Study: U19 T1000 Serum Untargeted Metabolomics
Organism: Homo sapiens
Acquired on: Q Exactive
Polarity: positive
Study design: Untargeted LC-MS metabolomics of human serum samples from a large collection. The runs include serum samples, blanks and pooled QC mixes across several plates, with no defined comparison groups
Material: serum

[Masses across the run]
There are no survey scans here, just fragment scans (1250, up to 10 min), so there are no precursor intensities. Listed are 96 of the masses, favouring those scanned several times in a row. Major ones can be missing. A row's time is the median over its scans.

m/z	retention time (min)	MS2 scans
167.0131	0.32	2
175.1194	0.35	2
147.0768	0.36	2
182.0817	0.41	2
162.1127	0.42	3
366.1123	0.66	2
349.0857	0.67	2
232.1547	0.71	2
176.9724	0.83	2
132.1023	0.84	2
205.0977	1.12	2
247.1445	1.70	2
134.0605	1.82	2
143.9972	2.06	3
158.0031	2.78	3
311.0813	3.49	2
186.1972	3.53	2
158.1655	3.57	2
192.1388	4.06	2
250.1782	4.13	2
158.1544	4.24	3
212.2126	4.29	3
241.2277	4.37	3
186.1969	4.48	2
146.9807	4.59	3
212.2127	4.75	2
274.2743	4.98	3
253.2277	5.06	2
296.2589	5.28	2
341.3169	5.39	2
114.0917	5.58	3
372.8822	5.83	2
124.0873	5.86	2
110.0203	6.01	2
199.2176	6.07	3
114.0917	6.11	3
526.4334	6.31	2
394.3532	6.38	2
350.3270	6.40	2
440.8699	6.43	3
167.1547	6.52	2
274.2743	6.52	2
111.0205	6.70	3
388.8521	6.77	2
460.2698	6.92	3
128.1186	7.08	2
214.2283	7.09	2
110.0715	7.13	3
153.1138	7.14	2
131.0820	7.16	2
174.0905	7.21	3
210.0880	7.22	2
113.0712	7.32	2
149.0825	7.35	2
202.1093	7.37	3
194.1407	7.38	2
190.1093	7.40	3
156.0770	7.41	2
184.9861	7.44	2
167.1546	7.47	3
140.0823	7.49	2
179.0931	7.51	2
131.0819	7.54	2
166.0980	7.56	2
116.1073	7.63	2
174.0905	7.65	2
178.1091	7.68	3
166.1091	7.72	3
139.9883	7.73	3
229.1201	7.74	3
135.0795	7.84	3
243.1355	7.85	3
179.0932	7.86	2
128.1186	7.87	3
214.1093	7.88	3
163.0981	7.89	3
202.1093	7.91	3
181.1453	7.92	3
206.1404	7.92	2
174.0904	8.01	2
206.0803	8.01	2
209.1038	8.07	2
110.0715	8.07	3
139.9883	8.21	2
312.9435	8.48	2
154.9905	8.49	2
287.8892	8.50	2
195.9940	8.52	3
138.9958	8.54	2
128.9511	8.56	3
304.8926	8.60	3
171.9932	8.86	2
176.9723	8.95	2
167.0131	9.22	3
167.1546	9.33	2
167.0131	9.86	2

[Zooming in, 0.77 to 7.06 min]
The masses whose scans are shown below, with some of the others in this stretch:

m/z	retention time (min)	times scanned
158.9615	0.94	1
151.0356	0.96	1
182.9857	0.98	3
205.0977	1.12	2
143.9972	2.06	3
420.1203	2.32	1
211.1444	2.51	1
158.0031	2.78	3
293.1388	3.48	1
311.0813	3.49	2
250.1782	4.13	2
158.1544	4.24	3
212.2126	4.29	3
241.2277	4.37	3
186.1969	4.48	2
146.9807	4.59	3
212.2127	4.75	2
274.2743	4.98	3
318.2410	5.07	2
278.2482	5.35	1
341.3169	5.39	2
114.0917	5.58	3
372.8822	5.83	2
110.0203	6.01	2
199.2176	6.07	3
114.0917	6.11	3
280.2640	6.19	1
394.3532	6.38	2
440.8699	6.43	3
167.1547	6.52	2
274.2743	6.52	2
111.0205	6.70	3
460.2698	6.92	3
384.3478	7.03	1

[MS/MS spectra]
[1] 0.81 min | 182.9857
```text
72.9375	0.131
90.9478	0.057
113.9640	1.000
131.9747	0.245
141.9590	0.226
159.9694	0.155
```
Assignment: Likely inorganic or metal-containing ion.

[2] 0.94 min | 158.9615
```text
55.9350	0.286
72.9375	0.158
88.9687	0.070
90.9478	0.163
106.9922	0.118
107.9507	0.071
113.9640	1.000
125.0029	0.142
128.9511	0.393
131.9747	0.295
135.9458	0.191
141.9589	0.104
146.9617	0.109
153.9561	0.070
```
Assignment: Likely salt cluster ion.

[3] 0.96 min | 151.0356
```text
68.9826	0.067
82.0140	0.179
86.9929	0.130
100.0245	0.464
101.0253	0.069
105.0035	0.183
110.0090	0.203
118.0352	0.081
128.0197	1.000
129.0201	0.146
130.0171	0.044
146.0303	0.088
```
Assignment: Likely magnesium adduct ion: MgC5H7N2O2+.

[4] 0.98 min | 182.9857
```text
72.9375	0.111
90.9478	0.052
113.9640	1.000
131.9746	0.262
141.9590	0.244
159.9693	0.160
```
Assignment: Likely inorganic or metal-containing ion.

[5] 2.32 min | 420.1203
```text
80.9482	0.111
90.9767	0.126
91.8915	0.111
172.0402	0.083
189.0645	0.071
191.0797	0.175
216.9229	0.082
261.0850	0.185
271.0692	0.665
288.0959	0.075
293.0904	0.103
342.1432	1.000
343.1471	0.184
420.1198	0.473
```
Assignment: Best ion formula, uncertain: C17H23N3NaO6S+.
Peak formulas, by exact mass: m/z 189.0645 C8H10N2NaO2+; m/z 191.0797 C8H12N2NaO2+; m/z 261.0850 C11H14N2NaO4+; m/z 271.0692 C12H12N2NaO4+; m/z 288.0959 C12H15N3NaO4+; m/z 342.1432 C16H21N3NaO4+ loss of CH2O2S; m/z 420.1198 C17H23N3NaO6S+ precursor

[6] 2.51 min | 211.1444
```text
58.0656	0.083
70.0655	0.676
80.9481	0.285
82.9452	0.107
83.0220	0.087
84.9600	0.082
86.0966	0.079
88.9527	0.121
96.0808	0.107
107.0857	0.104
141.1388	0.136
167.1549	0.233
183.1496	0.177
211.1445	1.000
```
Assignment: Ion C11H19N2O2+, likely [M+H]+ of C11H18N2O2; structure open.
Peak formulas, by exact mass: m/z 58.0656 C3H8N+; m/z 70.0655 C4H8N+; m/z 86.0966 C5H12N+; m/z 96.0808 C6H10N+; m/z 107.0857 C8H11+; m/z 141.1388 C8H17N2+ loss of C3H2O2; m/z 167.1549 C10H19N2+ loss of CO2; m/z 183.1496 C10H19N2O+ loss of CO; m/z 211.1445 C11H19N2O2+ precursor
Ranked candidates for C11H18N2O2 [M+H]+: Cyclo(proline-leucine), CC(C)CC1NC(=O)C2CCCN2C1=O, p=46%; none of these, p=54%

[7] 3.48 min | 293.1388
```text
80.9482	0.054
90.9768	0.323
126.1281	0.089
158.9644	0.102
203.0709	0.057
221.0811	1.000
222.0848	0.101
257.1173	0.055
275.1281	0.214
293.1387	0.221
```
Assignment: Best ion formula, uncertain: C16H21O5+.
Peak formulas, by exact mass: m/z 203.0709 C12H11O3+ loss of C4H10O2; m/z 221.0811 C12H13O4+ loss of C4H8O; m/z 257.1173 C16H17O3+ loss of 2 H2O; m/z 275.1281 C16H19O4+ loss of H2O; m/z 293.1387 C16H21O5+ precursor
Ranked candidates for C16H20O5 [M+H]+: Coriandrone B, COc1cc2c(c3c1CC(O)C(C)(C)O3)C(=O)OC(C)C2, p=10%; Coriandrone A, COc1cc2c(c3c1CC(C(C)(C)O)O3)C(=O)OC(C)C2, p=4%; none of these, p=86%

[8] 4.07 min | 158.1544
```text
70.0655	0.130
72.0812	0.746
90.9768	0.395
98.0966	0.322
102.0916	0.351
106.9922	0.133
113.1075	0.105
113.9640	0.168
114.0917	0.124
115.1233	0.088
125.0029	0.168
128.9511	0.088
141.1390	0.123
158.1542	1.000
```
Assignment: Ion C9H20NO+, likely [M+H]+ of C9H19NO; structure open.
Peak formulas, by exact mass: m/z 70.0655 C4H8N+ loss of C5H12O; m/z 72.0812 C4H10N+ loss of C5H10O; m/z 98.0966 C6H12N+ loss of C3H8O; m/z 102.0916 C5H12NO+ loss of C4H8; m/z 114.0917 C6H12NO+ loss of C3H8; m/z 158.1542 C9H20NO+ precursor
Ranked candidates for C9H19NO [M+H]+: N-(2-methylpropyl)pentanamide, CCCCC(=O)NCC(C)C, p=11%; 3-methyl-N-(2-methylpropyl)butanamide, CC(C)CNC(=O)CC(C)C, p=8%; N,N-dibutylformamide, CCCCN(C=O)CCCC, p=4%; none of these, p=77%

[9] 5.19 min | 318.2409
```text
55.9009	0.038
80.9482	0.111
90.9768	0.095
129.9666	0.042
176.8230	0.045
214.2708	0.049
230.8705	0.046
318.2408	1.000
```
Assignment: The ion is C18H33NNaO2+. This ion alone may not settle the call.

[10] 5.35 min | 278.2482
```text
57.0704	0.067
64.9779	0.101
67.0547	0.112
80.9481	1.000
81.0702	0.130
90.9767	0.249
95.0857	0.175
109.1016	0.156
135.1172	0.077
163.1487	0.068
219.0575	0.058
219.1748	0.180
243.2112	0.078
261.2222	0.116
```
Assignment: Best ion formula, uncertain: C18H32NO+. Much of the strong signal is not assigned to this ion.

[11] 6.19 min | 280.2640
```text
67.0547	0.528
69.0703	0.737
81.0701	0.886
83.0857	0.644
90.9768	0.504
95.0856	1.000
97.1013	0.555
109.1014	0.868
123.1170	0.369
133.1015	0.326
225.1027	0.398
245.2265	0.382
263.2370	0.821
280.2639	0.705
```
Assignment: The ion is C18H34NO+.
Peak formulas, by exact mass: m/z 67.0547 C5H7+; m/z 69.0703 C5H9+; m/z 81.0701 C6H9+; m/z 83.0857 C6H11+; m/z 95.0856 C7H11+; m/z 97.1013 C7H13+; m/z 109.1014 C8H13+; m/z 123.1170 C9H15+; m/z 133.1015 C10H13+; m/z 245.2265 C18H29+ loss of H2O + NH3; m/z 263.2370 C18H31O+ loss of NH3; m/z 280.2639 C18H34NO+ precursor

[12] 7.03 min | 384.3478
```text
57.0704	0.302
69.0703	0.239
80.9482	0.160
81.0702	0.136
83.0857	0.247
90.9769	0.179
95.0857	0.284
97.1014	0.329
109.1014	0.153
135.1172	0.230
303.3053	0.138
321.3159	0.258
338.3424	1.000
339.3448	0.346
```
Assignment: Ion C23H46NO3+, likely [M+H]+ of C23H45NO3; structure open. This scan alone may not settle the call.
Peak formulas, by exact mass: m/z 57.0704 C4H9+; m/z 69.0703 C5H9+; m/z 81.0702 C6H9+; m/z 83.0857 C6H11+; m/z 95.0857 C7H11+; m/z 97.1014 C7H13+; m/z 109.1014 C8H13+; m/z 135.1172 C10H15+; m/z 303.3053 C22H39+; m/z 321.3159 C22H41O+ loss of CH5NO2; m/z 338.3424 C22H44NO+ loss of CH2O2
Ranked candidates for C23H45NO3 [M+H]+: 23-amino-23-oxotricosanoic acid, NC(=O)CCCCCCCCCCCCCCCCCCCCCC(=O)O, p=14%; none of these, p=86%

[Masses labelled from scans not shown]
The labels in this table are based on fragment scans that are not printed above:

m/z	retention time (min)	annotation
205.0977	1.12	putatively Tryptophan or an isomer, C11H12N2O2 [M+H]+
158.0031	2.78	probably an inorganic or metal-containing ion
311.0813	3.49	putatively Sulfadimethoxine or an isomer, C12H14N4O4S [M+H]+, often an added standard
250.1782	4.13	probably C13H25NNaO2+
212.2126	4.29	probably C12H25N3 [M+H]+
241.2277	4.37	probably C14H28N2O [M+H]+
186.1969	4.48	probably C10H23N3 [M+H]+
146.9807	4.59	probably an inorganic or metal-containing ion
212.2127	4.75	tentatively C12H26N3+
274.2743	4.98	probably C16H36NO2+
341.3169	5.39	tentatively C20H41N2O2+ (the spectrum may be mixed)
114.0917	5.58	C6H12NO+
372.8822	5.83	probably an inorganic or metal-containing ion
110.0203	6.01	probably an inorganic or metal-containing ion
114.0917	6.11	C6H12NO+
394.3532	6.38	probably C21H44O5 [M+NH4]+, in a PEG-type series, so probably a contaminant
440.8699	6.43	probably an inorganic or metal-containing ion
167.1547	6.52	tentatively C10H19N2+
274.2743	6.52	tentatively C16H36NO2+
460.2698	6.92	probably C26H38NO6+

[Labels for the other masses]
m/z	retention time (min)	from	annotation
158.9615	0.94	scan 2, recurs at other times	probably a salt cluster ion (perhaps background, or a peak's tail)
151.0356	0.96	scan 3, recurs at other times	probably a magnesium adduct ion (perhaps background, or a peak's tail)
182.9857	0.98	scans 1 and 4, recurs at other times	probably an inorganic or metal-containing ion (perhaps background, or a peak's tail)
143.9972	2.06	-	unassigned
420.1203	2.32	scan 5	tentatively C17H23N3NaO6S+
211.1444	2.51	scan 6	probably C11H18N2O2 [M+H]+
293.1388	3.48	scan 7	tentatively C16H21O5+
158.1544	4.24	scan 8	probably C9H19NO [M+H]+
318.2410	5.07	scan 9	probably C18H33NNaO2+
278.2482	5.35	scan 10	tentatively C18H32NO+ (the spectrum may be mixed)
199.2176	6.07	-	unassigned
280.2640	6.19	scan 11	C18H34NO+
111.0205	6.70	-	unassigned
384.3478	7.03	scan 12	probably C23H45NO3 [M+H]+